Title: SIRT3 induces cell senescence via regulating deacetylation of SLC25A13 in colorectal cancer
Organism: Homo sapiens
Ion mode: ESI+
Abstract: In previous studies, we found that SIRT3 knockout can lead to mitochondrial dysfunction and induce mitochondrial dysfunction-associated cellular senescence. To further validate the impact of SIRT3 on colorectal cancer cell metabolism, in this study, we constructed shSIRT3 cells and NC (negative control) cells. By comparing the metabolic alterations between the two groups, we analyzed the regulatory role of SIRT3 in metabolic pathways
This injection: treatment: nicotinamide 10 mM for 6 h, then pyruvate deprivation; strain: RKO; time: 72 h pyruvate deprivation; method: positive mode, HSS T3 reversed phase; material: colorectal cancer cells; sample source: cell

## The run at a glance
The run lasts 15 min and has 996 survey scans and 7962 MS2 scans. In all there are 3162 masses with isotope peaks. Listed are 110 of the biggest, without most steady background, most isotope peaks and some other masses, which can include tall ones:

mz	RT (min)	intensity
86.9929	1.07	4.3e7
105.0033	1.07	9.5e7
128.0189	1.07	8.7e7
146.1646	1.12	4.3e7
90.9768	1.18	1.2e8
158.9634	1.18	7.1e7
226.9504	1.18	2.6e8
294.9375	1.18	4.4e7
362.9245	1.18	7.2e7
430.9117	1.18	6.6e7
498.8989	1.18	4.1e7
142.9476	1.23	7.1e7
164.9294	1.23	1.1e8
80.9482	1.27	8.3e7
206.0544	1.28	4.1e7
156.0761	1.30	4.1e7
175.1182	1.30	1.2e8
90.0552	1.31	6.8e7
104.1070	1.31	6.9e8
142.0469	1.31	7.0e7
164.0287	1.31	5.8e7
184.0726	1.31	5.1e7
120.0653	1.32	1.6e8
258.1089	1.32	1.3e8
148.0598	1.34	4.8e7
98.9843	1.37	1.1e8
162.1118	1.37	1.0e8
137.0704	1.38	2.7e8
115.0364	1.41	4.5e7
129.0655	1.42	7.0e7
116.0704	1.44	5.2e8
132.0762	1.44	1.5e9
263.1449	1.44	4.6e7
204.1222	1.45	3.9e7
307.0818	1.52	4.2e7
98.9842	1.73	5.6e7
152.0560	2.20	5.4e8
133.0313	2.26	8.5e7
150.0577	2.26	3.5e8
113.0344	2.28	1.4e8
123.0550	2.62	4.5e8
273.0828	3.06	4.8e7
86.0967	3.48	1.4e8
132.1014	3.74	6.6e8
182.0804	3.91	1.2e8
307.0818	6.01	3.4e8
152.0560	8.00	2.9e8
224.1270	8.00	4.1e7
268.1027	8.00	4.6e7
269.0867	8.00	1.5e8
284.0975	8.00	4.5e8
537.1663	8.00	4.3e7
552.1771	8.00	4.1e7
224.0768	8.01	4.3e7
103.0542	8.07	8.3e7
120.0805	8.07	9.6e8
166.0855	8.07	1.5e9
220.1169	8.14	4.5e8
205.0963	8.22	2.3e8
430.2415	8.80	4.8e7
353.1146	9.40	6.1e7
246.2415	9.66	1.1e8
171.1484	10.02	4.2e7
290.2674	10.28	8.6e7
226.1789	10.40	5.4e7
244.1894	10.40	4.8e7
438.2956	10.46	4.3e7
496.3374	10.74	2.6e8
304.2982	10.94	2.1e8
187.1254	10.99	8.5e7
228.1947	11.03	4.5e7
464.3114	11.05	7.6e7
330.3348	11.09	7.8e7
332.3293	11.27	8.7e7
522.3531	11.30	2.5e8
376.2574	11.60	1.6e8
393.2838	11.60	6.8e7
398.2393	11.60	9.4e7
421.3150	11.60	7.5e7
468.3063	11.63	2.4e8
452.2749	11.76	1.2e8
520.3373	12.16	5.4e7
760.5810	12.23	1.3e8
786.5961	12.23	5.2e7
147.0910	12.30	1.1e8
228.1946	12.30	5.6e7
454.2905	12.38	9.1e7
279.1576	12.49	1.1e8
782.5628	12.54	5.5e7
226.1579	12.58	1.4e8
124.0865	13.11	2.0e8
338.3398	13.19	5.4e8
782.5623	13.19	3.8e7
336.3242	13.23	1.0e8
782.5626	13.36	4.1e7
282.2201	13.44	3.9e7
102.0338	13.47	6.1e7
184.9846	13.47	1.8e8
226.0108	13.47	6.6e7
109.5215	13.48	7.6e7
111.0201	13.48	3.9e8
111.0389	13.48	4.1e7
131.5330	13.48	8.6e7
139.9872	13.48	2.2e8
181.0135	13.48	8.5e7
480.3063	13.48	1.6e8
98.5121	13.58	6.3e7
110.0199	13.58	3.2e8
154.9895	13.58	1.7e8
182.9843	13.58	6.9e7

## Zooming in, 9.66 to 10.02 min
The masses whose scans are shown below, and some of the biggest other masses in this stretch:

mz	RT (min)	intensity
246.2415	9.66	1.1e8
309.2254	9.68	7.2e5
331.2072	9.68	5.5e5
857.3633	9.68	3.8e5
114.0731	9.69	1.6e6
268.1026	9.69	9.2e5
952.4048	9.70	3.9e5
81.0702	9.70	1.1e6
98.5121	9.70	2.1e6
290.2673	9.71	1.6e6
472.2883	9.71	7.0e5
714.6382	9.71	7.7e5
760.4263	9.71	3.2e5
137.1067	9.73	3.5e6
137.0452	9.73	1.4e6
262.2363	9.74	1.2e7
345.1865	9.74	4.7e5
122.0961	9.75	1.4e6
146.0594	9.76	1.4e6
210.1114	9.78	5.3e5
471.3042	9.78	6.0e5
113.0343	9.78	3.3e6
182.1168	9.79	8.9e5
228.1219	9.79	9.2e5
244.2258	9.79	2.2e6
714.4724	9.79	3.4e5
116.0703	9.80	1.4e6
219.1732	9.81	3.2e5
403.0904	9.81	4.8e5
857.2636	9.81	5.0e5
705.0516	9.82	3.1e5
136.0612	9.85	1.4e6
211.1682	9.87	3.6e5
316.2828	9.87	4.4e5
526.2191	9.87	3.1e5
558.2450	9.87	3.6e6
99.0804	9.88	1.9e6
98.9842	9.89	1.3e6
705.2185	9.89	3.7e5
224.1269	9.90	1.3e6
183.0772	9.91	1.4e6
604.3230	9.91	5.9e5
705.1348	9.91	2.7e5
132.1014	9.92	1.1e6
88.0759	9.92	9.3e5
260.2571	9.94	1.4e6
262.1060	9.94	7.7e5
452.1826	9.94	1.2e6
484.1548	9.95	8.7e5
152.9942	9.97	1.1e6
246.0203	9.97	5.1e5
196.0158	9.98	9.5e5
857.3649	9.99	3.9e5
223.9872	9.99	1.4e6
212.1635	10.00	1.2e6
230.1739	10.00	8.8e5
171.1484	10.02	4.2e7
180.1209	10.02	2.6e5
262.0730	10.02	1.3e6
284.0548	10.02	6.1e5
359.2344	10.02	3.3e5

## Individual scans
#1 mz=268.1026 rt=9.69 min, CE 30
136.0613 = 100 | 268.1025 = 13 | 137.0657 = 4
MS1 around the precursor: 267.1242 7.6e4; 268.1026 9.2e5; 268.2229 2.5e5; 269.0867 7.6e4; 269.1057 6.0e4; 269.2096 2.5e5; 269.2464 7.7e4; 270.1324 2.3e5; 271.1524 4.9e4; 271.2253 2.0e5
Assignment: [M+H]+ of C10H13N5O4, probably Adenosine, Nc1ncnc2c1ncn2C1OC(CO)C(O)C1O. Estimated probability 0.75.
Assigned peaks:
m/z 136.0613 C5H6N5+ protonated adenine
m/z 268.1025 C10H14N5O4+ (precursor)
Structure candidates for C10H13N5O4 [M+H]+, most likely first:
Adenosine, Nc1ncnc2c1ncn2C1OC(CO)C(O)C1O: 75%
other: 25%

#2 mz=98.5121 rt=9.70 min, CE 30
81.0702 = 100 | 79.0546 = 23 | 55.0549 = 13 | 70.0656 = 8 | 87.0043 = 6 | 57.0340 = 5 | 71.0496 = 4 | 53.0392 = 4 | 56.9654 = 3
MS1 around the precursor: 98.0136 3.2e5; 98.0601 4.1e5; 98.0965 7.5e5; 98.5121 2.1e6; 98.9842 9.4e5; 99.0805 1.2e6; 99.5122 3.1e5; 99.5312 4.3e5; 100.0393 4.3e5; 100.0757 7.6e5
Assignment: No confident match or formula. The spectrum may be mixed.

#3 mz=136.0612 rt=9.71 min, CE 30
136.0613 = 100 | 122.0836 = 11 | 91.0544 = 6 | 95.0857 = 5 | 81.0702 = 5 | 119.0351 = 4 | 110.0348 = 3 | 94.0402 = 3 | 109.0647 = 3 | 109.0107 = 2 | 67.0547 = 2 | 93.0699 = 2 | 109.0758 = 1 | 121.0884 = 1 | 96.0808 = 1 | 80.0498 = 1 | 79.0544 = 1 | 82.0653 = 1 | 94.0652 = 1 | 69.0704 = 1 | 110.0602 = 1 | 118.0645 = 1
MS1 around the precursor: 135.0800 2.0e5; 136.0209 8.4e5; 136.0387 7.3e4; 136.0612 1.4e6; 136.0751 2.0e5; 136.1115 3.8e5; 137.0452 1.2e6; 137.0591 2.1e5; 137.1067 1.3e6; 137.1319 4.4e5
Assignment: The ion is C5H6N5+. The spectrum may be mixed.

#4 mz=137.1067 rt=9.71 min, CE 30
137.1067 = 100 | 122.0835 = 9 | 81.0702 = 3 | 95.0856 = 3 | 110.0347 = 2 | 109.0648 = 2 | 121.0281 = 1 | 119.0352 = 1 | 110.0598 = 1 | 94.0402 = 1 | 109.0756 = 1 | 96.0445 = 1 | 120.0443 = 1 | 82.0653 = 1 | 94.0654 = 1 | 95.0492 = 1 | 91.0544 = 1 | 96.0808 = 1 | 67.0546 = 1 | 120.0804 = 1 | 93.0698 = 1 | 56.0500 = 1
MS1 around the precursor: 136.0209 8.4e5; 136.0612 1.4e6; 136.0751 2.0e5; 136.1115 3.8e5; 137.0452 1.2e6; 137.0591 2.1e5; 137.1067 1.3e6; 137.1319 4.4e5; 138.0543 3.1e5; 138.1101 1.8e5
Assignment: C8H13N2+; most likely C8H12N2 as [M+H]+. No structure assigned. Estimated probability 0.81. The spectrum may be mixed.
Assigned peaks:
m/z 56.0500 C3H6N+ (loss of C5H7N)
m/z 67.0546 C5H7+ (loss of C3H6N2)
m/z 81.0702 C6H9+ (loss of C2H4N2)
m/z 82.0653 C5H8N+ (loss of C3H5N)
m/z 91.0544 C7H7+ (loss of CH6N2)
m/z 93.0698 C7H9+ (loss of CH4N2)
m/z 94.0654 C6H8N+ (loss of C2H5N)
m/z 95.0856 C7H11+ (loss of CH2N2)
m/z 96.0808 C6H10N+ (loss of C2H3N)
m/z 109.0756 C6H9N2+ (loss of C2H4)
m/z 120.0804 C8H10N+ (loss of NH3)
m/z 122.0835 C7H10N2+•
m/z 137.1067 C8H13N2+ (precursor)
Structure candidates for C8H12N2 [M+H]+, most likely first:
N,n-dimethyl-1,4-phenylenediamine, CN(C)c1ccc(N)cc1: 34%
3-Ethyl-2,5-dimethylpyrazine, CCc1nc(C)cnc1C: 5%
2,5-dimethyl-p-phenylenediamine, Cc1cc(N)c(C)cc1N: 4%
2,6-Diethylpyrazine, CCc1cncc(CC)n1: 4%
other: 53%

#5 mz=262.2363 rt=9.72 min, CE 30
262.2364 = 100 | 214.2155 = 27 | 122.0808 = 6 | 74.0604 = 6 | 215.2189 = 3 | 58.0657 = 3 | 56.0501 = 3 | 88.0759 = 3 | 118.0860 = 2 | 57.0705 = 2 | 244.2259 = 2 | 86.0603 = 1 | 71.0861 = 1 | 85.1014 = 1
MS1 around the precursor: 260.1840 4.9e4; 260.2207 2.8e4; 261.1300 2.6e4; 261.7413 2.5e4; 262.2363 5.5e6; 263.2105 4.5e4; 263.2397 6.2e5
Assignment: Tentatively N,N-bis(2-hydroxyethyl)decan-1-amine oxide, CCCCCCCCCC[N+]([O-])(CCO)CCO or a related isomer (C14H31NO3, [M+H]+). Estimated probability 0.64.
Assigned peaks:
m/z 56.0501 C3H6N+
m/z 57.0705 C4H9+
m/z 58.0657 C3H8N+
m/z 71.0861 C5H11+
m/z 74.0604 C3H8NO+
m/z 86.0603 C4H8NO+
m/z 88.0759 C4H10NO+
m/z 118.0860 C5H12NO2+
m/z 122.0808 C4H12NO3+
m/z 214.2155 C13H28NO+ (loss of CH4O2)
m/z 244.2259 C14H30NO2+ (loss of H2O)
m/z 262.2364 C14H32NO3+ (precursor)

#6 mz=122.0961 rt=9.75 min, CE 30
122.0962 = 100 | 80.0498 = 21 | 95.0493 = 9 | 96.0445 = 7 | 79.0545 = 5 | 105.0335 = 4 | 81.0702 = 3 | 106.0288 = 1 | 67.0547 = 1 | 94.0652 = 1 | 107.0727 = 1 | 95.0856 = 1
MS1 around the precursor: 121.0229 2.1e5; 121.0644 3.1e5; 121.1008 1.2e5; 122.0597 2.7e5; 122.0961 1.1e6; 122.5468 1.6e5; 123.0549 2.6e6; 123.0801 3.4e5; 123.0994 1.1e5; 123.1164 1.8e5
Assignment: C8H12N+; most likely C8H11N as [M+H]+. No structure assigned. Estimated probability 0.89.
Assigned peaks:
m/z 67.0547 C5H7+ (loss of C3H5N)
m/z 79.0545 C6H7+ (loss of C2H5N)
m/z 80.0498 C5H6N+ (loss of C3H6)
m/z 81.0702 C6H9+ (loss of C2H3N)
m/z 94.0652 C6H8N+ (loss of C2H4)
m/z 95.0856 C7H11+ (loss of HCN)
m/z 122.0962 C8H12N+ (precursor)

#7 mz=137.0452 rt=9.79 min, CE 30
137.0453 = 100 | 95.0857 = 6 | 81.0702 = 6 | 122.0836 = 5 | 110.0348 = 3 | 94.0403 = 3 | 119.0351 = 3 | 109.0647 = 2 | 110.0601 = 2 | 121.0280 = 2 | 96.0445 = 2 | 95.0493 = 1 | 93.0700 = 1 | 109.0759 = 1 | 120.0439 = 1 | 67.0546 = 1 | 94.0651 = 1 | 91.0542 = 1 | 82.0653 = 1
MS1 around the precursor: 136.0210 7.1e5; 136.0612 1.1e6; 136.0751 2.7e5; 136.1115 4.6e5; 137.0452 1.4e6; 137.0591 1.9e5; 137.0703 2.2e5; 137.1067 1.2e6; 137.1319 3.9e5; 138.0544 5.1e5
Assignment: The ion is C5H5N4O+. The spectrum may be mixed.

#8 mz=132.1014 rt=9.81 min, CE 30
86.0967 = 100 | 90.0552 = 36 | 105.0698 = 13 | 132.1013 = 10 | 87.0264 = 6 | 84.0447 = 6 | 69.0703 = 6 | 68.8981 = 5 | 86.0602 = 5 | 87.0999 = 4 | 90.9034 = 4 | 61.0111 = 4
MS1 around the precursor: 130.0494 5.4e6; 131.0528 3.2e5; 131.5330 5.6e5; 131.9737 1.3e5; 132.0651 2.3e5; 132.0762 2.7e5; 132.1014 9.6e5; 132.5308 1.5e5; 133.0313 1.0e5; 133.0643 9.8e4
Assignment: Tentatively Leucine, CC(C)CC(N)C(=O)O or a related isomer (C6H13NO2, [M+H]+). Estimated probability 0.64. The spectrum may be mixed.
Assigned peaks:
m/z 69.0703 C5H9+ (loss of CH5NO2)
m/z 84.0447 C4H6NO+
m/z 86.0602 C4H8NO+ (loss of C2H6O)
m/z 86.0967 C5H12N+ (loss of CH2O2)
m/z 90.0552 C3H8NO2+ (loss of C3H6)
m/z 132.1013 C6H14NO2+ (precursor)

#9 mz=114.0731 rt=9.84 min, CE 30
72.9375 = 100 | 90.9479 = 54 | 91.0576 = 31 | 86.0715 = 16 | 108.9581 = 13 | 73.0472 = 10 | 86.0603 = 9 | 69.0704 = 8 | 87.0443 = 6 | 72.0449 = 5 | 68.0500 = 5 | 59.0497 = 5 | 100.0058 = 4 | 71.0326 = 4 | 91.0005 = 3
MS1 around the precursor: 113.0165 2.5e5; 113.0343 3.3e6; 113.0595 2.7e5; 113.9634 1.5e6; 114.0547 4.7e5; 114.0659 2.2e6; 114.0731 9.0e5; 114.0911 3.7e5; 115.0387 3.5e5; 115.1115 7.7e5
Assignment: No confident match or formula. The spectrum may be mixed.

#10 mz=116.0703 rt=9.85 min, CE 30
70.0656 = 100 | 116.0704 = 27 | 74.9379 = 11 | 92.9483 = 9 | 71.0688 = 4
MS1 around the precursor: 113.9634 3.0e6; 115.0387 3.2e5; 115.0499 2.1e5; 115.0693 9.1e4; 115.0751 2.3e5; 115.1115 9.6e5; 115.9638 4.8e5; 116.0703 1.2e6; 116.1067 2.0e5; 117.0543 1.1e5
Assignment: [M+H]+ of C5H9NO2; best candidate, uncertain: Proline, O=C(O)C1CCCN1. Estimated probability 0.61.
Assigned peaks:
m/z 70.0656 C4H8N+ (loss of CH2O2)
m/z 116.0704 C5H10NO2+ (precursor)
Structure candidates for C5H9NO2 [M+H]+, most likely first:
Proline, O=C(O)C1CCCN1: 61%
2-(prop-1-enylamino)acetic acid, CC=CNCC(=O)O: 3%
other: 36%

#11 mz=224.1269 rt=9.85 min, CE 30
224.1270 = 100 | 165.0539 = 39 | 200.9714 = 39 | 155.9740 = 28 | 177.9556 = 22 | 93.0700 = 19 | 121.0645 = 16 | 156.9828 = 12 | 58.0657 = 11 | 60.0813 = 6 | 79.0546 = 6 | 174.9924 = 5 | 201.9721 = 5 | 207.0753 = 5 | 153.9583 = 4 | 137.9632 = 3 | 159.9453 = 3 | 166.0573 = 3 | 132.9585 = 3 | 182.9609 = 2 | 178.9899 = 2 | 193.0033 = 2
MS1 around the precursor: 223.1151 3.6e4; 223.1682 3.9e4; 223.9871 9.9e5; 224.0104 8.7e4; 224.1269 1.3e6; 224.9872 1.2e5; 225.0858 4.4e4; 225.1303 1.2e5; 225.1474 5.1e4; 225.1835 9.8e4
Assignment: Best ion formula, uncertain: C12H18NO3+.

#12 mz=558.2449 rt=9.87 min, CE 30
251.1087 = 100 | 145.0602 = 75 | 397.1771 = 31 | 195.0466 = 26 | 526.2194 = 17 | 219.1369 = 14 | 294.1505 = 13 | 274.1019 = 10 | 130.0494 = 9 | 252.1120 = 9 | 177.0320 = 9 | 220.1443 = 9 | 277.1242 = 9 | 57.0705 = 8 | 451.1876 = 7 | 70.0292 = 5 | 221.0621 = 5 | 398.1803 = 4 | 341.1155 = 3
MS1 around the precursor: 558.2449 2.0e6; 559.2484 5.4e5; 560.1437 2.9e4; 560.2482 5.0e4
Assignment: Formula candidates: C26H33FN7O6+, score 0.87. Top candidate: [M+H]+ of C26H32FN7O6. Assuming C26H33FN7O6+: fragment formulas: 526.2194 C25H29FN7O5+, 451.1876 C23H24FN6O3+, 294.1505 C16H21FNO3+, 277.1242 C8H17N6O5+, 274.1019 C19H13FN+, 251.1087 C6H15N6O5+, 145.0602 C5H9N2O3+, 130.0494 C5H8NO3+, 70.0292 C3H4NO+, 57.0705 C4H9+.

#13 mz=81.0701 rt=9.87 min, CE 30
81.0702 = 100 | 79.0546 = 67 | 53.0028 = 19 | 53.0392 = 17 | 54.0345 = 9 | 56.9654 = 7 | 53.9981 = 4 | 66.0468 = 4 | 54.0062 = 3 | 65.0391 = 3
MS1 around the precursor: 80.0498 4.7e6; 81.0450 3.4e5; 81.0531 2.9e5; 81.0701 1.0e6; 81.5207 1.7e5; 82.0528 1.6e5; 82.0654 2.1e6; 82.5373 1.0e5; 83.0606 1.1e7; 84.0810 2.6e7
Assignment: Precursor loses C2H4 to 53.0392. Low-mass fragments fit 79.0546 C6H7+.

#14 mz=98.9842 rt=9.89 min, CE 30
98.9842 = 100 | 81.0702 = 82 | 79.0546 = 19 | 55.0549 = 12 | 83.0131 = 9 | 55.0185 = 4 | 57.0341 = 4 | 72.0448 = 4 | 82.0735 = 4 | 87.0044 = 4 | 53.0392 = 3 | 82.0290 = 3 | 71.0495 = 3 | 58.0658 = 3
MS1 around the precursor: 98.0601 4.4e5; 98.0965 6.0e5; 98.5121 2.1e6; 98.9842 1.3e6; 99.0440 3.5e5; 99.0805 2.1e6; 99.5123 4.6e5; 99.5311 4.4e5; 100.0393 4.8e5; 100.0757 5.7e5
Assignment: Not annotated. The spectrum may be mixed.

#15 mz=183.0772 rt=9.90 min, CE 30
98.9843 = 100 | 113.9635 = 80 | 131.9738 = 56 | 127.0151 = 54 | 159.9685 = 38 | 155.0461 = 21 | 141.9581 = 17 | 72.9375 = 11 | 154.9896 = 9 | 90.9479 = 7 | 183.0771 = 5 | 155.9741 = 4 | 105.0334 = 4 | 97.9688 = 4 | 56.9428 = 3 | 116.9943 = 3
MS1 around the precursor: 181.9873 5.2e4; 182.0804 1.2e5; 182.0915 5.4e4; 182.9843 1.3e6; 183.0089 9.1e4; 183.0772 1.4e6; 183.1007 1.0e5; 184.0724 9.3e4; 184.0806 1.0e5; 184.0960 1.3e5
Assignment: Best ion formula, uncertain: C6H16O4P+. The call may need more than this one scan. Much of the strong signal is not assigned to this ion. The spectrum may be mixed.

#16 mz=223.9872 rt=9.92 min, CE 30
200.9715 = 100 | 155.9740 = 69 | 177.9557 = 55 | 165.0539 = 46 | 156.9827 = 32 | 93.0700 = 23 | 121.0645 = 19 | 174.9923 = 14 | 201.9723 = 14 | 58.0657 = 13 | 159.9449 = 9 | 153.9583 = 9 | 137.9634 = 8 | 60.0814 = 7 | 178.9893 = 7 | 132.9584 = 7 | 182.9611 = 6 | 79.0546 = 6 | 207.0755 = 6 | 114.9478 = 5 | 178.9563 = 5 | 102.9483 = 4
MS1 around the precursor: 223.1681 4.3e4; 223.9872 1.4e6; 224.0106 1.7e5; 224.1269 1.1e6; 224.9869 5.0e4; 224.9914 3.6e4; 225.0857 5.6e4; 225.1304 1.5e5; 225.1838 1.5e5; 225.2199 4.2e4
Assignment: No confident match or formula.

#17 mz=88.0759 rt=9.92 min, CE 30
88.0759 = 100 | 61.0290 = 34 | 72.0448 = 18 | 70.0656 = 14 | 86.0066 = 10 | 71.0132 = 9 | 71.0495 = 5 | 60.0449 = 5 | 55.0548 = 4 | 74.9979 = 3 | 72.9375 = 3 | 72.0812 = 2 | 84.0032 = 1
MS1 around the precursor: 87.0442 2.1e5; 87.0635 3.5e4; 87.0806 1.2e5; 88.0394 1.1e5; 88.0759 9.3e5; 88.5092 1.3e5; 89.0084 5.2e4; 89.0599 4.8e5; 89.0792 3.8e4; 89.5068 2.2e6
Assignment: C4H10NO+; most likely C4H9NO as [M+H]+. No structure assigned.

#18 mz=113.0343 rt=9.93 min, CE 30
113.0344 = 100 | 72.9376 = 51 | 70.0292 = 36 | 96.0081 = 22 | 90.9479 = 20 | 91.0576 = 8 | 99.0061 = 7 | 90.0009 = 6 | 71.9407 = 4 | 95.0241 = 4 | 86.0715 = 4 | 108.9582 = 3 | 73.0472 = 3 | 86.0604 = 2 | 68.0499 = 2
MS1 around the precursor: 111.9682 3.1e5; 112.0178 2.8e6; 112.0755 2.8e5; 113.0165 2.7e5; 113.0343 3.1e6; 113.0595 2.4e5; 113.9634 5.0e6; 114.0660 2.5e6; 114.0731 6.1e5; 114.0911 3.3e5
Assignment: [M+H]+ of C4H4N2O2; best candidate, uncertain: Uracil, O=c1cc[nH]c(=O)[nH]1.

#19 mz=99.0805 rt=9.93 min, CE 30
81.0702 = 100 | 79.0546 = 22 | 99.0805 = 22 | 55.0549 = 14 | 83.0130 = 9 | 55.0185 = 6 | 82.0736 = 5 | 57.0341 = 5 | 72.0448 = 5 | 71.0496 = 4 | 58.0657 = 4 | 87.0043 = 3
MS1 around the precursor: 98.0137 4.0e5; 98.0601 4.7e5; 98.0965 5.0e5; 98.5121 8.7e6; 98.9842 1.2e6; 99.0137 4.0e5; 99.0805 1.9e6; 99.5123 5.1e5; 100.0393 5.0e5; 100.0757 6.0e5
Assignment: C6H11O+; most likely C6H10O as [M+H]+. No structure assigned. Estimated probability 0.78. The spectrum may be mixed.
Assigned peaks:
m/z 55.0185 C3H3O+ (loss of C3H8)
m/z 55.0549 C4H7+ (loss of C2H4O)
m/z 57.0341 C3H5O+ (loss of C3H6)
m/z 81.0702 C6H9+ (loss of H2O)
m/z 99.0805 C6H11O+ (precursor)
Structure candidates for C6H10O [M+H]+, most likely first:
Cyclohexanone, O=C1CCCCC1: 25%
3-methylcyclopentanone, CC1CCC(=O)C1: 8%
4-hexen-3-one, CC=CC(=O)CC: 7%
other: 60%

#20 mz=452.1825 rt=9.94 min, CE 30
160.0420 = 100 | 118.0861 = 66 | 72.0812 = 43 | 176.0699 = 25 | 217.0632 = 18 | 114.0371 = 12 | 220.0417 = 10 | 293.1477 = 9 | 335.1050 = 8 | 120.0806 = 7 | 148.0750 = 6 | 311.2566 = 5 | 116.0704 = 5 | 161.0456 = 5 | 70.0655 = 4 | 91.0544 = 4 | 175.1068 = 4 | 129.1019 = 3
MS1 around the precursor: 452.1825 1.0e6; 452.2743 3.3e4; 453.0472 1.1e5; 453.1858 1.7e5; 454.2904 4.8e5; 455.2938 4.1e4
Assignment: Formula candidates: C21H30N3O6S+, score 0.24. Low-mass fragments fit 120.0806 C8H10N+, 118.0861 C5H12NO2+, 72.0812 C4H10N+.

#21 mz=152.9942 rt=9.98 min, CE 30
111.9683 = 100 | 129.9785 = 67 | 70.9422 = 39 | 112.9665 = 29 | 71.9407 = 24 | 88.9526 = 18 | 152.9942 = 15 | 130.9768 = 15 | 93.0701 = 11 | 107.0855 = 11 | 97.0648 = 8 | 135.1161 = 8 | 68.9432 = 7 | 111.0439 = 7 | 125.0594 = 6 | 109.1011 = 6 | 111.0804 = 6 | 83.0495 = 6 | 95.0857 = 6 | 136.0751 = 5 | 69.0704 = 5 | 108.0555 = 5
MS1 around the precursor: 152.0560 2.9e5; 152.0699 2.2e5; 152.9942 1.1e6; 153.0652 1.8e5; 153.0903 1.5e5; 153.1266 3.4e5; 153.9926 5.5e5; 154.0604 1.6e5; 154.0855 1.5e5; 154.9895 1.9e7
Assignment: Not annotated.

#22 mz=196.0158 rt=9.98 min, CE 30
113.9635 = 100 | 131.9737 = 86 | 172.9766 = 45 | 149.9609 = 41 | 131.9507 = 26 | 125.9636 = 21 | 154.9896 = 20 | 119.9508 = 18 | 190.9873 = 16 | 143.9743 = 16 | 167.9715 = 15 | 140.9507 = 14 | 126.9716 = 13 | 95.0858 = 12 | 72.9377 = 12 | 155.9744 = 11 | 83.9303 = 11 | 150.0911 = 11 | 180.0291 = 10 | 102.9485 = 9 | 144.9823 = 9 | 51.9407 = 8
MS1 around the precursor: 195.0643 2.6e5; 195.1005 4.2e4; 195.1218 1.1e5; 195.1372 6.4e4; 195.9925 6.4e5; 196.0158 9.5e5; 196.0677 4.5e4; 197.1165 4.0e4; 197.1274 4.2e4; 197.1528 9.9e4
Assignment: Likely inorganic or metal-containing ion. Estimated probability 0.80.

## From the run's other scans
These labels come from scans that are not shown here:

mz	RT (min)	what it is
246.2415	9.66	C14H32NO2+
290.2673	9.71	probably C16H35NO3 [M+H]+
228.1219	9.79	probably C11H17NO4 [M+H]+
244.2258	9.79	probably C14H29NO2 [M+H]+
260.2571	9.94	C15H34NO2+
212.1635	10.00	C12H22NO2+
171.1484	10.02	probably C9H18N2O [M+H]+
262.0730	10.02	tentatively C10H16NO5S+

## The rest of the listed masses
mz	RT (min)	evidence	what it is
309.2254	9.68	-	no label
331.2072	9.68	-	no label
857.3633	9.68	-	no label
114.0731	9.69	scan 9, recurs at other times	no label (perhaps background, or a peak's tail)
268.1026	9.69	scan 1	likely Adenosine, C10H13N5O4 [M+H]+
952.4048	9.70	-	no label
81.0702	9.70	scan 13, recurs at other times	no label (perhaps background, or a peak's tail)
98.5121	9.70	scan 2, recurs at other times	no label (perhaps background, or a peak's tail)
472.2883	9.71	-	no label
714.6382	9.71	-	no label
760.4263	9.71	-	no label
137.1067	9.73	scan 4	probably C8H12N2 [M+H]+ (the spectrum may be mixed)
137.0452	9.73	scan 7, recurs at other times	probably C5H5N4O+ (the spectrum may be mixed) (perhaps background, or a peak's tail)
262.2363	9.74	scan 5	tentatively N,N-bis(2-hydroxyethyl)decan-1-amine oxide or an isomer, C14H31NO3 [M+H]+, usually a lab contaminant
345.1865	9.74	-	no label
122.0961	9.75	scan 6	probably C8H11N [M+H]+
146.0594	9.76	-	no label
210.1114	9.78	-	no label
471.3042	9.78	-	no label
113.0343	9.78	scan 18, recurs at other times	tentatively Uracil, C4H4N2O2 [M+H]+ (perhaps background, or a peak's tail)
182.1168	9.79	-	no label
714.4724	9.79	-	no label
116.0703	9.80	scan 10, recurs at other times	tentatively Proline, C5H9NO2 [M+H]+ (perhaps background, or a peak's tail)
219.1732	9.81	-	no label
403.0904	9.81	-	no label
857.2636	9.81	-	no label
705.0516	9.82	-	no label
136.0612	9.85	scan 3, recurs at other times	probably C5H6N5+ (the spectrum may be mixed) (perhaps background, or a peak's tail)
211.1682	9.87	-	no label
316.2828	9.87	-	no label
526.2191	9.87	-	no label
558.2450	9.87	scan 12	no label
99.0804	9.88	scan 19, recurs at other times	probably C6H10O [M+H]+ (the spectrum may be mixed) (perhaps background, or a peak's tail)
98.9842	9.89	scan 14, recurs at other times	no label (perhaps background, or a peak's tail)
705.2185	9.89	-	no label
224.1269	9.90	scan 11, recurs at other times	tentatively C12H18NO3+ (perhaps background, or a peak's tail)
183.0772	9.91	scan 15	tentatively C6H16O4P+ (the spectrum may be mixed)
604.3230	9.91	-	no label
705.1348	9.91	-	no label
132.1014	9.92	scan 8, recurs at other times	tentatively Leucine or an isomer, C6H13NO2 [M+H]+ (the spectrum may be mixed) (perhaps background, or a peak's tail)
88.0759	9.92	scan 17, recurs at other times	probably C4H9NO [M+H]+ (perhaps background, or a peak's tail)
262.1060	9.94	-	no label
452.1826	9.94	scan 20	no label
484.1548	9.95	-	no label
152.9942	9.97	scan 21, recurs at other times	no label (perhaps background, or a peak's tail)
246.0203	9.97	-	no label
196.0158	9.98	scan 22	probably an inorganic or metal-containing ion
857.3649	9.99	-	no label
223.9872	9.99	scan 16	no label
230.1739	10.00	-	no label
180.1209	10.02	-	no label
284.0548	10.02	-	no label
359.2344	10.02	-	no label